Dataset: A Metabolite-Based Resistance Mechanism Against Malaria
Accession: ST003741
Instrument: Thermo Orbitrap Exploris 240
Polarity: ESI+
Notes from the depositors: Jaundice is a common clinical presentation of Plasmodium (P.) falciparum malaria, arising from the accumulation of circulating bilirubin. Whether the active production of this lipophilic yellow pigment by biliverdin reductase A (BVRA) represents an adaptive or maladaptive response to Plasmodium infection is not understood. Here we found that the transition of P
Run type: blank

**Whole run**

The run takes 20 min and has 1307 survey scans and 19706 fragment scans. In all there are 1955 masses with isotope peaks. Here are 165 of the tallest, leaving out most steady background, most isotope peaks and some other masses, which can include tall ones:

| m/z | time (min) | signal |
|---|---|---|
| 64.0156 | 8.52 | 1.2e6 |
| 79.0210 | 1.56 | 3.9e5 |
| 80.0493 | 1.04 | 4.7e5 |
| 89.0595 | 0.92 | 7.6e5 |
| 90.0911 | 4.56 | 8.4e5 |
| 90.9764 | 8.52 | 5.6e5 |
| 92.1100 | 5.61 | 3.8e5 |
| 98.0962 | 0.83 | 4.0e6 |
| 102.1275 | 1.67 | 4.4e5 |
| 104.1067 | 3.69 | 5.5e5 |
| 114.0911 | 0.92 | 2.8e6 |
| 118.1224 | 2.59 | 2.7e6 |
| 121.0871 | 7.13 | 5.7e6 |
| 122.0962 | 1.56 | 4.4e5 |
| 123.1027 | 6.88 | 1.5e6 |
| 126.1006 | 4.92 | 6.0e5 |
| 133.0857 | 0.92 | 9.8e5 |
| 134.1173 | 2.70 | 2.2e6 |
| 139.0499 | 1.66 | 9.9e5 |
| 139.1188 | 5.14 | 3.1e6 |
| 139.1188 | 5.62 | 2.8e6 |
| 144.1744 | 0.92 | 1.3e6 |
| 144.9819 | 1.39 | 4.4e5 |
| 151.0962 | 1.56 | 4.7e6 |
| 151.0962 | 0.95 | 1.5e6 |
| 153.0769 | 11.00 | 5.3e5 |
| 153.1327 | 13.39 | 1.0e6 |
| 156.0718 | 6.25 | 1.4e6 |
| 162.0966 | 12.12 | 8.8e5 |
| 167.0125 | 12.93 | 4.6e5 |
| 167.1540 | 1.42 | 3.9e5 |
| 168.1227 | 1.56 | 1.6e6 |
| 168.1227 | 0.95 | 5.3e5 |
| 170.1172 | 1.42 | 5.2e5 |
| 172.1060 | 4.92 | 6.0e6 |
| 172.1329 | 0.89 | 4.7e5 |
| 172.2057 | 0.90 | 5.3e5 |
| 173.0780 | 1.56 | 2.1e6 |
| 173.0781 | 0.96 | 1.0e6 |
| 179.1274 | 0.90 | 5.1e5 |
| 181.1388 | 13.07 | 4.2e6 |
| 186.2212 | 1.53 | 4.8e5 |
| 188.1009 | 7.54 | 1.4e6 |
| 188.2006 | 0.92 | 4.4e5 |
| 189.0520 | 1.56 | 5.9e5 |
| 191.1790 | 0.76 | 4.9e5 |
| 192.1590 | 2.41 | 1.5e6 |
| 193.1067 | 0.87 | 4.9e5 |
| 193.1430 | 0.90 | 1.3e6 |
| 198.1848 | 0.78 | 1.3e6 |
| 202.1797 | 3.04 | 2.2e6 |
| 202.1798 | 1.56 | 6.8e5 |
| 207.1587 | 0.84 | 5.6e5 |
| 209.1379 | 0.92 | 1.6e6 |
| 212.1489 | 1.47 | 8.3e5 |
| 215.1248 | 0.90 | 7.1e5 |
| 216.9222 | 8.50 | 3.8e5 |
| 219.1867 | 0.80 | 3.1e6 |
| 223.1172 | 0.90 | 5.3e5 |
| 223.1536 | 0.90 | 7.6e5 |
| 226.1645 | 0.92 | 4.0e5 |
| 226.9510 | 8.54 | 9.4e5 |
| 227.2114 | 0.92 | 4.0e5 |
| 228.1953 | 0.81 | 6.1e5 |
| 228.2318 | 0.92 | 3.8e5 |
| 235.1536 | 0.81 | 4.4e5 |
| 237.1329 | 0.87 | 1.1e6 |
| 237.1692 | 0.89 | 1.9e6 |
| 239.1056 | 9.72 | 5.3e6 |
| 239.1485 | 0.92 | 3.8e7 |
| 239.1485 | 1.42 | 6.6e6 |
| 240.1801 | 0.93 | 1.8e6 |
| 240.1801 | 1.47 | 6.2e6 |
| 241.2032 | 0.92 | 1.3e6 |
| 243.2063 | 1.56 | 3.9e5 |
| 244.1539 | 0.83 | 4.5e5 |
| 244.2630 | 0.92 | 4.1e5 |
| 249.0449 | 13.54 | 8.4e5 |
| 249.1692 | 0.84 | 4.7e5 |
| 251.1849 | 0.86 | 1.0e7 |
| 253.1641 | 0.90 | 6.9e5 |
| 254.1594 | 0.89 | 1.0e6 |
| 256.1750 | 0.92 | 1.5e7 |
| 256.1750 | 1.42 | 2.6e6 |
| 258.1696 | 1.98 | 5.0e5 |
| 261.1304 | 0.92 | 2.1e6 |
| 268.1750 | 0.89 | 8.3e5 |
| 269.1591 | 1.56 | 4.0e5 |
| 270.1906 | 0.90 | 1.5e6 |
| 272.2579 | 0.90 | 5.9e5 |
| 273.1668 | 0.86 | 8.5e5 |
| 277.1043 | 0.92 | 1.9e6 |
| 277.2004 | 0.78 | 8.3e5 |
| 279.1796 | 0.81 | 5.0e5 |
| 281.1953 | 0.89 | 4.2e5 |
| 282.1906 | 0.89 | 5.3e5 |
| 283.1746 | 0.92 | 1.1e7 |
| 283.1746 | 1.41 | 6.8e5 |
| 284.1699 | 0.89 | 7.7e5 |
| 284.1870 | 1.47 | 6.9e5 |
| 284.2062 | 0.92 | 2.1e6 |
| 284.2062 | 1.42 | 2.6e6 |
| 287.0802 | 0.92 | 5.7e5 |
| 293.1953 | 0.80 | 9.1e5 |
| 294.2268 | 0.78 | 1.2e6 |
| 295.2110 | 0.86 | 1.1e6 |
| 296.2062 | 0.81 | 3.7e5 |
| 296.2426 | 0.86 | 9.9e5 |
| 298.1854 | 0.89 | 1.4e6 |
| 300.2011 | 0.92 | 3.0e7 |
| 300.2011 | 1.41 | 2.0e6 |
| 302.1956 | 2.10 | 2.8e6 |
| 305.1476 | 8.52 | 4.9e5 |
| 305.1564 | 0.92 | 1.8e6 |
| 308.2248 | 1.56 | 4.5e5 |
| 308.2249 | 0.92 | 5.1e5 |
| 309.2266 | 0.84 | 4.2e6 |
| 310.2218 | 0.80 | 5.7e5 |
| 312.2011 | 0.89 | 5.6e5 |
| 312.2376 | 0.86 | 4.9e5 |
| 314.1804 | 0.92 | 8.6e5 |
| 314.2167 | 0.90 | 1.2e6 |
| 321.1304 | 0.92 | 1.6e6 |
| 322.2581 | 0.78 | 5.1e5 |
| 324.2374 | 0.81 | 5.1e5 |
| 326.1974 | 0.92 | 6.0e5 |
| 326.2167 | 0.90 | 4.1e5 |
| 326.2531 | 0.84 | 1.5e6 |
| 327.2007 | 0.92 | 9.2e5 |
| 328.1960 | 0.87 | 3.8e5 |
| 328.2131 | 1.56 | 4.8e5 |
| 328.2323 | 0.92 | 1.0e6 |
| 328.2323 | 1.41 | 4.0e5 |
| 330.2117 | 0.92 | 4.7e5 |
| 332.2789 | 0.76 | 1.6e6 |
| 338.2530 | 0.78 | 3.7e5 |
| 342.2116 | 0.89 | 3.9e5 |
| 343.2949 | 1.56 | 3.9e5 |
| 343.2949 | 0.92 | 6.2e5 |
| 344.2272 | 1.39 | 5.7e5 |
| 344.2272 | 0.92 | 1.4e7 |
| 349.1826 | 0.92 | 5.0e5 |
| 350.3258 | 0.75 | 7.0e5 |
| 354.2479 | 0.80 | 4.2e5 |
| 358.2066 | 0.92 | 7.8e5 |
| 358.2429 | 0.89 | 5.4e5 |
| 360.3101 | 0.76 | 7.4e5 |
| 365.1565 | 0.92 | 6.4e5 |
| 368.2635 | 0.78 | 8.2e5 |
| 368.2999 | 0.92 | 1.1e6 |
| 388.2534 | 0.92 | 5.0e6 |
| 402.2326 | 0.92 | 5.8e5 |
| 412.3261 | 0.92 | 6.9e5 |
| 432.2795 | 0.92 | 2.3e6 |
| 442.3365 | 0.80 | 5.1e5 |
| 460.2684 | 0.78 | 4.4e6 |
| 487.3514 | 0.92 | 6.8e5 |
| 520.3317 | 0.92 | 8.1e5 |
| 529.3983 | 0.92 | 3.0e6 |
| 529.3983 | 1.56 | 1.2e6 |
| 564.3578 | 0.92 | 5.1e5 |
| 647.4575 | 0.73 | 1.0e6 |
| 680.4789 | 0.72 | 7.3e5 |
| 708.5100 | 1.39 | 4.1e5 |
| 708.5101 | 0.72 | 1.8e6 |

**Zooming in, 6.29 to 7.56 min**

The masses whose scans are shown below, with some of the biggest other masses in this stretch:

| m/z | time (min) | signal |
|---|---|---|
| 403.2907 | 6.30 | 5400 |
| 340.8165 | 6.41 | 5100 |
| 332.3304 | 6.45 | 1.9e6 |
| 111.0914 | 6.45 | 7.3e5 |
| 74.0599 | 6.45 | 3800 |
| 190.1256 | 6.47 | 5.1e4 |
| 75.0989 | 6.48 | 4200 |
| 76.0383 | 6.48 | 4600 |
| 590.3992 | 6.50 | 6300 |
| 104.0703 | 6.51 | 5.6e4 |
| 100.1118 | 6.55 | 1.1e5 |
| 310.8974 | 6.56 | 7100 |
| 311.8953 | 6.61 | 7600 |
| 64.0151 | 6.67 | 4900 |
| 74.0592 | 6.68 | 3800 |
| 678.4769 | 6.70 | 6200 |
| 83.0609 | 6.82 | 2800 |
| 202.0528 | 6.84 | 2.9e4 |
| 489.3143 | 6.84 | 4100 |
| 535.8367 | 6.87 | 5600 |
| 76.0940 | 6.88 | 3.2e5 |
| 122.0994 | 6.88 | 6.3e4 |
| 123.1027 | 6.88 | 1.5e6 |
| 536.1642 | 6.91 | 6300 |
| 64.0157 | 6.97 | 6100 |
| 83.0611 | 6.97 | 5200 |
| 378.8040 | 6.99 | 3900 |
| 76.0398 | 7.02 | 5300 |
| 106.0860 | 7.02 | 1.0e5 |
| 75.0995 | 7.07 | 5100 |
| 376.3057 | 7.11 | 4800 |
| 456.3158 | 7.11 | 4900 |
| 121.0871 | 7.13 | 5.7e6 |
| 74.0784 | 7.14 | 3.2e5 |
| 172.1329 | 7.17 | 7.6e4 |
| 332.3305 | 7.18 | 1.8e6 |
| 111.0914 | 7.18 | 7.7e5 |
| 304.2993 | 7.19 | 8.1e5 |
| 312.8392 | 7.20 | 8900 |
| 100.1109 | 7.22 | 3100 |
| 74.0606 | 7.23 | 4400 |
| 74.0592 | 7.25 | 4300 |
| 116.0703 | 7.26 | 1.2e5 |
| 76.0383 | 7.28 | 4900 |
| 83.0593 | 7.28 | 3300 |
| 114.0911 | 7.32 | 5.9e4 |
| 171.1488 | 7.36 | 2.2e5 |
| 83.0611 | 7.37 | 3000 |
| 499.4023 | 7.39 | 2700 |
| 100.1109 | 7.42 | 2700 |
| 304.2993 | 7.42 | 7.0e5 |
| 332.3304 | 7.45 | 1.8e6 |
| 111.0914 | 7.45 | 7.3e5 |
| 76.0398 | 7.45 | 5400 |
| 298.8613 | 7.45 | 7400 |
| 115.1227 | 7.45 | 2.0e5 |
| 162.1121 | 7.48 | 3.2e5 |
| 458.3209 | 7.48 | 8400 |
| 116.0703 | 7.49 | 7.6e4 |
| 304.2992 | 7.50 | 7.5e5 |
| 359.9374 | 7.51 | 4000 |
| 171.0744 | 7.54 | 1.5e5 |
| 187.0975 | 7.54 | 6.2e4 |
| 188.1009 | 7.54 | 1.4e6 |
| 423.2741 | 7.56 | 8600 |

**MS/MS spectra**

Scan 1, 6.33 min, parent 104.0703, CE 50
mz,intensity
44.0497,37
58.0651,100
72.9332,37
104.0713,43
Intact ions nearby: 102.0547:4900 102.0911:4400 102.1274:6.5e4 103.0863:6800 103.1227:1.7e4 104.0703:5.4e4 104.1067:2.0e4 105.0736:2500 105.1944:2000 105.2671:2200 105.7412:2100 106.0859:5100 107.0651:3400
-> The ion is C4H10NO2+.
Possible structures for C4H9NO2 [M+H]+ (probability):
0.26 Dimethylglycine, CN(C)CC(=O)O
0.04 N-Ethylglycine, CCNCC(=O)O
0.70 none of these
Peaks:
44.0497 C2H6N+ (C2H4O2 lost)
58.0651 C3H8N+ (CH2O2 lost)
104.0713 precursor

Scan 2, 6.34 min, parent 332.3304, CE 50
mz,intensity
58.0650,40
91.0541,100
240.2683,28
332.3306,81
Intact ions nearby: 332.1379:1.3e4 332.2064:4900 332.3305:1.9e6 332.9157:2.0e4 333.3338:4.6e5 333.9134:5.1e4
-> [M]+ of C23H42N: Benzyl-dimethyl-tetradecylammonium, CCCCCCCCCCCCCC[N+](C)(C)Cc1ccccc1, or an isomer much like it. Class: Benzene and substituted derivatives.
Peaks:
58.0650 C3H8N+
91.0541 C7H7+
240.2683 C16H34N+ (C7H8 lost)
332.3306 precursor

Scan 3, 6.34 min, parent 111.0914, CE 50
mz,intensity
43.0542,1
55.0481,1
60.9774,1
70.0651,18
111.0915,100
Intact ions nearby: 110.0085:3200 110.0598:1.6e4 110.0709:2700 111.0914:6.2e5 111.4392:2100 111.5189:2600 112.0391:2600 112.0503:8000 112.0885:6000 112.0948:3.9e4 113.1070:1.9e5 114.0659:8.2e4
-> The ion is C6H11N2+.
Peaks:
43.0542 C3H7+ (C3H4N2 lost)
70.0651 C4H8N+ (C2H3N lost)
111.0915 precursor

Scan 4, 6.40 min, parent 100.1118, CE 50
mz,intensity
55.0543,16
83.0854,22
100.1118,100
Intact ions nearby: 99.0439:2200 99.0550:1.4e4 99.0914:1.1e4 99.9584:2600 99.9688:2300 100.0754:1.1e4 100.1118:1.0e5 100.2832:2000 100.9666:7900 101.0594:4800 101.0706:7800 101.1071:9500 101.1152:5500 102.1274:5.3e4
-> The ion is C6H14N+.
Peaks:
55.0543 C4H7+ (C2H7N lost)
83.0854 C6H11+ (NH3 lost)
100.1118 precursor

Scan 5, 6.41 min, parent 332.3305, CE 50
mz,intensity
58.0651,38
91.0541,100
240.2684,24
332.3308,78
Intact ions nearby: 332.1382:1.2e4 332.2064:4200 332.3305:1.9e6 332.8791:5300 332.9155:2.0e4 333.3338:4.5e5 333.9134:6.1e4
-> The ion is C23H42N+.
Peaks:
58.0651 C3H8N+
91.0541 C7H7+
240.2684 C16H34N+ (C7H8 lost)
332.3308 precursor

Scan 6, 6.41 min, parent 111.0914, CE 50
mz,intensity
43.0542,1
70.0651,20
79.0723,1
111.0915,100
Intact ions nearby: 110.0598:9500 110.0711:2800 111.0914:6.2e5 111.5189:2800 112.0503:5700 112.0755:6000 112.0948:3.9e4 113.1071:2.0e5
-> The ion is C6H11N2+.
Peaks:
43.0542 C3H7+ (C3H4N2 lost)
70.0651 C4H8N+ (C2H3N lost)
111.0915 precursor

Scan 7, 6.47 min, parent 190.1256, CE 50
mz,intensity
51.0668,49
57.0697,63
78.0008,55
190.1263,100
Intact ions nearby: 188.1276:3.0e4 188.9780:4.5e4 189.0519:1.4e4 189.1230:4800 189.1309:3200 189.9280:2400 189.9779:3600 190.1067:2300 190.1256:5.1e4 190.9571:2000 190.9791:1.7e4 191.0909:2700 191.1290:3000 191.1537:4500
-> The ion is C9H20NOS+.
Peaks:
57.0697 C4H9+
78.0008 CH4NOS+
190.1263 precursor

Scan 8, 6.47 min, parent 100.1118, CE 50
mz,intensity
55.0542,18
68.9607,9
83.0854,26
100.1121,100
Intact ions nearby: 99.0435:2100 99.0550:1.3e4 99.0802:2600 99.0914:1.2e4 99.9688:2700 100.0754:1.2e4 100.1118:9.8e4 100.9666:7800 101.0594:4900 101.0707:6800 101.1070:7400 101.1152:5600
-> The ion is C6H14N+.
Peaks:
55.0542 C4H7+ (C2H7N lost)
83.0854 C6H11+ (NH3 lost)
100.1121 precursor

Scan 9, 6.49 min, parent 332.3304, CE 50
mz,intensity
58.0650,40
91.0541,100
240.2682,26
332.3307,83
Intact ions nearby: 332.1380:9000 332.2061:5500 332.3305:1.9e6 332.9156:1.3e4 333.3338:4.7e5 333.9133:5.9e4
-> [M]+ of C23H42N: Benzyl-dimethyl-tetradecylammonium, CCCCCCCCCCCCCC[N+](C)(C)Cc1ccccc1, or an isomer much like it.
Peaks:
58.0650 C3H8N+
91.0541 C7H7+
240.2682 C16H34N+ (C7H8 lost)
332.3307 precursor

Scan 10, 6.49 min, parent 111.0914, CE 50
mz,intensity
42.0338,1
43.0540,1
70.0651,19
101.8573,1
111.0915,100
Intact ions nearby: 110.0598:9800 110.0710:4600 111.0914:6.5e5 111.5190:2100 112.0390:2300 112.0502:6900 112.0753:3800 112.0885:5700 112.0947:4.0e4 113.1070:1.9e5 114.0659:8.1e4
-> The ion is C6H11N2+.
Peaks:
42.0338 C2H4N+ (C4H7N lost)
43.0540 C3H7+ (C3H4N2 lost)
70.0651 C4H8N+ (C2H3N lost)
111.0915 precursor

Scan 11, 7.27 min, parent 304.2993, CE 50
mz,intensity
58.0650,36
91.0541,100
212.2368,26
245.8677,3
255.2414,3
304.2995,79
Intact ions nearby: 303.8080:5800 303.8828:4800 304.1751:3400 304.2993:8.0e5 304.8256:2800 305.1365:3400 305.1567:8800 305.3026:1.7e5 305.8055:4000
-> The ion is C21H38N+.
Peaks:
58.0650 C3H8N+
91.0541 C7H7+
212.2368 C14H30N+ (C7H8 lost)
304.2995 precursor

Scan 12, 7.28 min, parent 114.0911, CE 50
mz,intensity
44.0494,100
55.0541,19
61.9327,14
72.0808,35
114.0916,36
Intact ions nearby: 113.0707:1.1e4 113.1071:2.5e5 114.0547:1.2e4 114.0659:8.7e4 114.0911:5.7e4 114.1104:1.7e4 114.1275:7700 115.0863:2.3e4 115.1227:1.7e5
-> The ion is C6H12NO+.
Peaks:
44.0494 C2H6N+ (C4H6O lost)
55.0541 C4H7+ (C2H5NO lost)
72.0808 C4H10N+ (C2H2O lost)
114.0916 precursor

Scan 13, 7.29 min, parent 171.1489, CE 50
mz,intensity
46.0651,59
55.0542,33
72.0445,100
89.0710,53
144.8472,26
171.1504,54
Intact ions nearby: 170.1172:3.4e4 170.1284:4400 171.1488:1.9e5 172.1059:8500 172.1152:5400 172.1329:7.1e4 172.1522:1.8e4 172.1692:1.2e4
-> 3-Cyclohexyl-1,1-dimethylurea, CN(C)C(=O)NC1CCCCC1; C9H18N2O, [M+H]+. No standard was run.
Possible structures for C9H18N2O [M+H]+ (probability):
0.91 3-Cyclohexyl-1,1-dimethylurea, CN(C)C(=O)NC1CCCCC1
0.09 none of these
Peaks:
46.0651 C2H8N+
55.0542 C4H7+
72.0445 C3H6NO+ (C6H13N lost)
89.0710 C3H9N2O+ (C6H10 lost)
171.1504 precursor

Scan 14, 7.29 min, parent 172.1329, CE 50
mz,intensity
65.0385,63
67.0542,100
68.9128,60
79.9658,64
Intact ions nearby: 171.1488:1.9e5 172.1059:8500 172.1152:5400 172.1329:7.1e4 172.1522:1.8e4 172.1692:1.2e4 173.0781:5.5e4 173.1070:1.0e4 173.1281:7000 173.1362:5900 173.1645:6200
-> The ion is C9H18NO2+.
Peaks:
65.0385 C5H5+
67.0542 C5H7+

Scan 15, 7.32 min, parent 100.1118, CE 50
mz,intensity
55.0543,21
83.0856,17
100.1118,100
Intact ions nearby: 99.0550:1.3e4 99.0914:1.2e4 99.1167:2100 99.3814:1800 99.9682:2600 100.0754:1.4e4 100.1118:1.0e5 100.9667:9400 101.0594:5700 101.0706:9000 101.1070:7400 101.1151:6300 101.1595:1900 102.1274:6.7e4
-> The ion is C6H14N+.
Peaks:
55.0543 C4H7+ (C2H7N lost)
83.0856 C6H11+ (NH3 lost)
100.1118 precursor

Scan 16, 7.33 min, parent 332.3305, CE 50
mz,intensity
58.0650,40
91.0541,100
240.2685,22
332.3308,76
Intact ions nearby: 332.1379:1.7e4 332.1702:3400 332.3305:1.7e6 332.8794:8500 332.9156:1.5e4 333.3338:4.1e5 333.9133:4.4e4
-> [M]+ of C23H42N: Benzyl-dimethyl-tetradecylammonium, CCCCCCCCCCCCCC[N+](C)(C)Cc1ccccc1, or an isomer much like it.
Peaks:
58.0650 C3H8N+
91.0541 C7H7+
240.2685 C16H34N+ (C7H8 lost)
332.3308 precursor

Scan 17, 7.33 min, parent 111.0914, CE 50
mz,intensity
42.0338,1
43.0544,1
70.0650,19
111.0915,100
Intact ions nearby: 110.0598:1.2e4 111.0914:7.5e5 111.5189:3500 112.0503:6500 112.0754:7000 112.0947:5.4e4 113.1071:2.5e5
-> The ion is C6H11N2+.
Peaks:
42.0338 C2H4N+ (C4H7N lost)
70.0650 C4H8N+ (C2H3N lost)
111.0915 precursor

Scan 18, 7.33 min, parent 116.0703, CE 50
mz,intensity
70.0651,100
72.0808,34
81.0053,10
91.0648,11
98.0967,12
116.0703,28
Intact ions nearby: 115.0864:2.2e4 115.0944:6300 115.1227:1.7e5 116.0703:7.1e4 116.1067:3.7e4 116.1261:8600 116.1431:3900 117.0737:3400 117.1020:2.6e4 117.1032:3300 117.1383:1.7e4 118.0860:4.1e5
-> The ion is C5H10NO2+.
Possible structures for C5H9NO2 [M+H]+ (probability):
0.26 Proline, O=C(O)C1CCCN1
0.03 Allylglycine, C=CCC(N)C(=O)O
0.03 3-amino-4,4-dimethyloxetan-2-one, CC1(C)OC(=O)C1N
0.68 none of these
Peaks:
70.0651 C4H8N+ (CH2O2 lost)
72.0808 C4H10N+ (CO2 lost)
116.0703 precursor

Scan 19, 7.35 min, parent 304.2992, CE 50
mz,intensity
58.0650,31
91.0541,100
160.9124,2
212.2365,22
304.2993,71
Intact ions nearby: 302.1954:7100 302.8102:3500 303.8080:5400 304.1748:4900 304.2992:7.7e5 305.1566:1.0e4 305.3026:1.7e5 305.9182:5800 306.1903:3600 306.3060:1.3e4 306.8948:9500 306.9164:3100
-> [M]+ of C21H38N: Benzododecinium, CCCCCCCCCCCC[N+](C)(C)Cc1ccccc1, or an isomer much like it.
Peaks:
58.0650 C3H8N+
91.0541 C7H7+
212.2365 C14H30N+ (C7H8 lost)
304.2993 precursor

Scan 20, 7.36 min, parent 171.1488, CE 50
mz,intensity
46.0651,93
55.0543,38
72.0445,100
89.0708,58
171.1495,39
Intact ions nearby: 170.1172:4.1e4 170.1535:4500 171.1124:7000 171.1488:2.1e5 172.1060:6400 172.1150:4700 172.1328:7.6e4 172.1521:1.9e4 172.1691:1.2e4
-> 3-Cyclohexyl-1,1-dimethylurea, CN(C)C(=O)NC1CCCCC1; C9H18N2O, [M+H]+. No standard was run. Class: Organic carbonic acids and derivatives.
Possible structures for C9H18N2O [M+H]+ (probability):
0.92 3-Cyclohexyl-1,1-dimethylurea, CN(C)C(=O)NC1CCCCC1
0.08 none of these
Peaks:
46.0651 C2H8N+
55.0543 C4H7+
72.0445 C3H6NO+ (C6H13N lost)
89.0708 C3H9N2O+ (C6H10 lost)
171.1495 precursor

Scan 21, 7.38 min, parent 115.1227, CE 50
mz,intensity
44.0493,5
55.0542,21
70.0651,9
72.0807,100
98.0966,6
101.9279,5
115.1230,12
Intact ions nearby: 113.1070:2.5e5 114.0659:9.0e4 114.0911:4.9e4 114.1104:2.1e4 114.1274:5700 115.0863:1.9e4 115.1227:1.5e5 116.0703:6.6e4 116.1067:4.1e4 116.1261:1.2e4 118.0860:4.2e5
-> Ion C6H15N2+, likely [M+H]+ of C6H14N2; structure open.
Possible structures for C6H14N2 [M+H]+ (probability):
0.05 2,4,5-trimethylimidazolidine, CC1NC(C)C(C)N1
0.04 2-methyl-1,3-diazepane, CC1NCCCCN1
0.04 N'-ethenylbutane-1,4-diamine, C=CNCCCCN
0.03 2-(aziridin-1-yl)-2-methylpropan-1-amine, CC(C)(CN)N1CC1
0.84 none of these
Peaks:
44.0493 C2H6N+ (C4H9N lost)
55.0542 C4H7+ (C2H8N2 lost)
70.0651 C4H8N+ (C2H7N lost)
72.0807 C4H10N+ (C2H5N lost)
98.0966 C6H12N+ (NH3 lost)
115.1230 precursor

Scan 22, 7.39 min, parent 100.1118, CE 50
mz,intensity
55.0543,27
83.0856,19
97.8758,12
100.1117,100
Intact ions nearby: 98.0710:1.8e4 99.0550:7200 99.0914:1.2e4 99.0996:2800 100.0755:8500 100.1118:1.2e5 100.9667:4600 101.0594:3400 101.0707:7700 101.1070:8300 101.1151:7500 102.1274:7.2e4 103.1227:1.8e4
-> The ion is C6H14N+.
Peaks:
55.0543 C4H7+ (C2H7N lost)
83.0856 C6H11+ (NH3 lost)
100.1117 precursor

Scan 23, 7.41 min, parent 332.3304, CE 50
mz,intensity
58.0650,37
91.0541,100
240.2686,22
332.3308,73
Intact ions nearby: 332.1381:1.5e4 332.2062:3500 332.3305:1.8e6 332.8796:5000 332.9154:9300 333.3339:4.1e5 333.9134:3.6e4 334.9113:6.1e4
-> [M]+ of C23H42N: Benzyl-dimethyl-tetradecylammonium, CCCCCCCCCCCCCC[N+](C)(C)Cc1ccccc1, or an isomer much like it. Class: Benzene and substituted derivatives.
Peaks:
58.0650 C3H8N+
91.0541 C7H7+
240.2686 C16H34N+ (C7H8 lost)
332.3308 precursor

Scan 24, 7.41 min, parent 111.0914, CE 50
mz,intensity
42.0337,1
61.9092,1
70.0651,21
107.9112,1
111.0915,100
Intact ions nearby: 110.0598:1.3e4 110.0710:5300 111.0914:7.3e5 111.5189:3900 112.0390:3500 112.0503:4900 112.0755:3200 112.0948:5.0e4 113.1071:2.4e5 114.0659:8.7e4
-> The ion is C6H11N2+.
Peaks:
42.0337 C2H4N+ (C4H7N lost)
70.0651 C4H8N+ (C2H3N lost)
111.0915 precursor

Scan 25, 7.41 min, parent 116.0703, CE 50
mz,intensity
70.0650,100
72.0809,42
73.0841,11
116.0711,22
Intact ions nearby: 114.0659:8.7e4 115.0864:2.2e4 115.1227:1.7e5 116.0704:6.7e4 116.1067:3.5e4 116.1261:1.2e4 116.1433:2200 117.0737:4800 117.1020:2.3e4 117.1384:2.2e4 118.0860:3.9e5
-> Proline, O=C(O)C1CCCN1; C5H9NO2, [M+H]+. No standard was run.
Possible structures for C5H9NO2 [M+H]+ (probability):
0.95 Proline, O=C(O)C1CCCN1
0.05 none of these
Peaks:
70.0650 C4H8N+ pyrrolinium (proline/pyrrolidine immonium)
72.0809 C4H10N+ (CO2 lost)
116.0711 precursor

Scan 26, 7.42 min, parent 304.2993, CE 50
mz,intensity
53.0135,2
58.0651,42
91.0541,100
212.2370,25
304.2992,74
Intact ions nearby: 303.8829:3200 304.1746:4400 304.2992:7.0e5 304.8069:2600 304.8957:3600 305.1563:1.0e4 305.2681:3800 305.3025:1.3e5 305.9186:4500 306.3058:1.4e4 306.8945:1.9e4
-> [M]+ of C21H38N: Benzododecinium, CCCCCCCCCCCC[N+](C)(C)Cc1ccccc1, or an isomer much like it. Class: Benzene and substituted derivatives.
Peaks:
58.0651 C3H8N+
91.0541 C7H7+
212.2370 C14H30N+ (C7H8 lost)
304.2992 precursor

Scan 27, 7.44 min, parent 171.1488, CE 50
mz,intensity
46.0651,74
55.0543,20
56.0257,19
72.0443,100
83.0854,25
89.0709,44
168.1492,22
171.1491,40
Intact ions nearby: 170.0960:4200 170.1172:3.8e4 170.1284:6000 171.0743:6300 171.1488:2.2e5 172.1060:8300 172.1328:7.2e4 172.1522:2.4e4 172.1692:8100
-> 3-Cyclohexyl-1,1-dimethylurea, CN(C)C(=O)NC1CCCCC1; C9H18N2O, [M+H]+. No standard was run. Class: Organic carbonic acids and derivatives.
Possible structures for C9H18N2O [M+H]+ (probability):
0.91 3-Cyclohexyl-1,1-dimethylurea, CN(C)C(=O)NC1CCCCC1
0.09 none of these
Peaks:
46.0651 C2H8N+
55.0543 C4H7+
72.0443 C3H6NO+ (C6H13N lost)
83.0854 C6H11+ (*C1CCCCC1)
89.0709 C3H9N2O+ (C6H10 lost)
171.1491 precursor

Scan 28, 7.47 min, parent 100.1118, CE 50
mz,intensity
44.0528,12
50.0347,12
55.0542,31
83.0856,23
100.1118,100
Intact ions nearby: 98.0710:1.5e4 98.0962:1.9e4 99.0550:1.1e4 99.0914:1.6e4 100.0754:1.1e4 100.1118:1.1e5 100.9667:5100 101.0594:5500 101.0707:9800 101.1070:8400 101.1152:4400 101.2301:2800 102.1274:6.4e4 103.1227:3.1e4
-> The ion is C6H14N+.
Peaks:
55.0542 C4H7+ (C2H7N lost)
83.0856 C6H11+ (NH3 lost)
100.1118 precursor

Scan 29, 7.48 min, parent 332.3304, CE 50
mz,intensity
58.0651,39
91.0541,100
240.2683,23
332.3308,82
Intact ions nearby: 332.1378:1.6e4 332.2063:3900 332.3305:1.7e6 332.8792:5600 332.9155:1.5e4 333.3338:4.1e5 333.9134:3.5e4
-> The ion is C23H42N+.
Peaks:
58.0651 C3H8N+
91.0541 C7H7+
240.2683 C16H34N+ (C7H8 lost)
332.3308 precursor

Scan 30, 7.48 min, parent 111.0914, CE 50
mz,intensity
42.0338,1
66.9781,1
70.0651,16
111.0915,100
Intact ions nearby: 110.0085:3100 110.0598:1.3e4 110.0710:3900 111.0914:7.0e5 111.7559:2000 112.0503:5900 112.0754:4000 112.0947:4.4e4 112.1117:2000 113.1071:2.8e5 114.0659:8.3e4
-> The ion is C6H11N2+.
Peaks:
42.0338 C2H4N+ (C4H7N lost)
70.0651 C4H8N+ (C2H3N lost)
111.0915 precursor

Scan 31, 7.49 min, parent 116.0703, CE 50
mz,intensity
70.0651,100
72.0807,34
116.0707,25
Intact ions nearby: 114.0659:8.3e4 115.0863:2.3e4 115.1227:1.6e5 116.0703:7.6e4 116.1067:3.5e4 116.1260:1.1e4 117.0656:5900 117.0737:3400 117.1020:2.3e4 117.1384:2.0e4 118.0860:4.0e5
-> Proline, O=C(O)C1CCCN1; C5H9NO2, [M+H]+. No standard was run.
Possible structures for C5H9NO2 [M+H]+ (probability):
0.96 Proline, O=C(O)C1CCCN1
0.04 none of these
Peaks:
70.0651 C4H8N+ pyrrolinium (proline/pyrrolidine immonium)
72.0807 C4H10N+ (CO2 lost)
116.0707 precursor

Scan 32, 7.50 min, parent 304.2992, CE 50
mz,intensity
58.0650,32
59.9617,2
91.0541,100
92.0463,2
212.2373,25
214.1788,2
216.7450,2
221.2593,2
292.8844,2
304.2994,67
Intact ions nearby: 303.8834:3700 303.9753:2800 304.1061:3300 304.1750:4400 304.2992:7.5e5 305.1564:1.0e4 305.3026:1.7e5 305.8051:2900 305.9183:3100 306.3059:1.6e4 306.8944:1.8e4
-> The ion is C21H38N+. Class: Benzene and substituted derivatives.
Peaks:
58.0650 C3H8N+
91.0541 C7H7+
212.2373 C14H30N+ (C7H8 lost)
304.2994 precursor

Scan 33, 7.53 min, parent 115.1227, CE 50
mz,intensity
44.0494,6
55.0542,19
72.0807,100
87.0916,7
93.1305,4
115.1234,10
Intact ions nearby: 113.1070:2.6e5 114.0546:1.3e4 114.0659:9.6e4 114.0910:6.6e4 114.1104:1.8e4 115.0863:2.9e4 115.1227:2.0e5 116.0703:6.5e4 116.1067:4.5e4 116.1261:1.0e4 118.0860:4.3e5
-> Ion C6H15N2+, likely [M+H]+ of C6H14N2; structure open.
Possible structures for C6H14N2 [M+H]+ (probability):
0.05 2,4,5-trimethylimidazolidine, CC1NC(C)C(C)N1
0.04 2-methyl-1,3-diazepane, CC1NCCCCN1
0.04 N'-ethenylbutane-1,4-diamine, C=CNCCCCN
0.03 2-(aziridin-1-yl)-2-methylpropan-1-amine, CC(C)(CN)N1CC1
0.84 none of these
Peaks:
44.0494 C2H6N+ (C4H9N lost)
55.0542 C4H7+ (C2H8N2 lost)
72.0807 C4H10N+ (C2H5N lost)
87.0916 C4H11N2+ (C2H4 lost)
115.1234 precursor

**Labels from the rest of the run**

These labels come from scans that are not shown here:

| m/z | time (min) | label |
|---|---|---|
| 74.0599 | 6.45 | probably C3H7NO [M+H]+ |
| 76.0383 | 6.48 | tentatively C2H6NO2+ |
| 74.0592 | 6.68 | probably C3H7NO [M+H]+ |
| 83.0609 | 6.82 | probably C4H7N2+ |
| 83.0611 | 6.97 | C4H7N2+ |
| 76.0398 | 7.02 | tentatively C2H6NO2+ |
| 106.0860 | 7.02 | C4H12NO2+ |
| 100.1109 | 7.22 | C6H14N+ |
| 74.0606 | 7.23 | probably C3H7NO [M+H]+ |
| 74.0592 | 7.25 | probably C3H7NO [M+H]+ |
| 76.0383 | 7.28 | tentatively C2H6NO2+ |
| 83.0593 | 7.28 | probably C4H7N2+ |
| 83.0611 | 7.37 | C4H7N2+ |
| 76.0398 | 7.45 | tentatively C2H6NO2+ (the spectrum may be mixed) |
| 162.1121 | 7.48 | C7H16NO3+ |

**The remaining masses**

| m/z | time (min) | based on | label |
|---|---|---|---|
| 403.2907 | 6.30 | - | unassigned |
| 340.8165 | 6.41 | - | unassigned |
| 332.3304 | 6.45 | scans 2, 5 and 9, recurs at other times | Benzyl-dimethyl-tetradecylammonium or an isomer, C23H42N [M]+, usually a lab contaminant (perhaps background, or a peak's tail) |
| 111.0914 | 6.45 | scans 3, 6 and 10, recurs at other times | C6H11N2+ (perhaps background, or a peak's tail) |
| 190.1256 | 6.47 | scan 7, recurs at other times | C9H20NOS+ (perhaps background, or a peak's tail) |
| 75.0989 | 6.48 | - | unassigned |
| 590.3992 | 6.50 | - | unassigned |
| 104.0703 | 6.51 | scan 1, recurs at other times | C4H10NO2+ (perhaps background, or a peak's tail) |
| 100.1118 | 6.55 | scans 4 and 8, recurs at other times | C6H14N+ (perhaps background, or a peak's tail) |
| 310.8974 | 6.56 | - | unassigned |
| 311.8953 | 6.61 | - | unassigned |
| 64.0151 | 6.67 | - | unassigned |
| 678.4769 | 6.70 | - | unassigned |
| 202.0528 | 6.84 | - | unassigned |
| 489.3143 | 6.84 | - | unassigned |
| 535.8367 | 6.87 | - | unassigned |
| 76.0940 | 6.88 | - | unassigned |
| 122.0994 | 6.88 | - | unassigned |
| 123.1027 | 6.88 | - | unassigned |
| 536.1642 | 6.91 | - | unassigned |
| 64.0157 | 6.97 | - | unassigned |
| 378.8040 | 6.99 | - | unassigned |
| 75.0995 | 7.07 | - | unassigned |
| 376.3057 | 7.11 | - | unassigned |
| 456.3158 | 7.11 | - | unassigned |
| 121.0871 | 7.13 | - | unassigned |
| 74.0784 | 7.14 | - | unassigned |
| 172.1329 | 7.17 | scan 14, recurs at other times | C9H18NO2+ (perhaps background, or a peak's tail) |
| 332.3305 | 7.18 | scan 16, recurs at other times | Benzyl-dimethyl-tetradecylammonium or an isomer, C23H42N [M]+, usually a lab contaminant (perhaps background, or a peak's tail) |
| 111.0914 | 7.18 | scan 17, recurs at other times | C6H11N2+ (perhaps background, or a peak's tail) |
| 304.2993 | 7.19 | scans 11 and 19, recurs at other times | Benzododecinium or an isomer, C21H38N [M]+, usually a lab contaminant (perhaps background, or a peak's tail) |
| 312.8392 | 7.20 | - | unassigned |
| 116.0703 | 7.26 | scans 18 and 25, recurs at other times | Proline, C5H9NO2 [M+H]+ (perhaps background, or a peak's tail) |
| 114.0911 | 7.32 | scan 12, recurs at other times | C6H12NO+ (perhaps background, or a peak's tail) |
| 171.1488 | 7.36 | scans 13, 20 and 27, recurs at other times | 3-Cyclohexyl-1,1-dimethylurea, C9H18N2O [M+H]+ (perhaps background, or a peak's tail) |
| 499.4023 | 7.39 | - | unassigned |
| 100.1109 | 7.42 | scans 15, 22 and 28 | C6H14N+ |
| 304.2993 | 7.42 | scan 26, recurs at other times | Benzododecinium or an isomer, C21H38N [M]+, usually a lab contaminant (perhaps background, or a peak's tail) |
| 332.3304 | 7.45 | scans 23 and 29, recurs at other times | Benzyl-dimethyl-tetradecylammonium or an isomer, C23H42N [M]+, usually a lab contaminant (perhaps background, or a peak's tail) |
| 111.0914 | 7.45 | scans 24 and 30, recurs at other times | C6H11N2+ (perhaps background, or a peak's tail) |
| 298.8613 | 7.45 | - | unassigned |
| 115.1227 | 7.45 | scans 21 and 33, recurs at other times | probably C6H14N2 [M+H]+ (perhaps background, or a peak's tail) |
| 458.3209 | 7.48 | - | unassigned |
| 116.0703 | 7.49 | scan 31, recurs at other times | Proline, C5H9NO2 [M+H]+ (perhaps background, or a peak's tail) |
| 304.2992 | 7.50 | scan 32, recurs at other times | C21H38N+ (perhaps background, or a peak's tail) |
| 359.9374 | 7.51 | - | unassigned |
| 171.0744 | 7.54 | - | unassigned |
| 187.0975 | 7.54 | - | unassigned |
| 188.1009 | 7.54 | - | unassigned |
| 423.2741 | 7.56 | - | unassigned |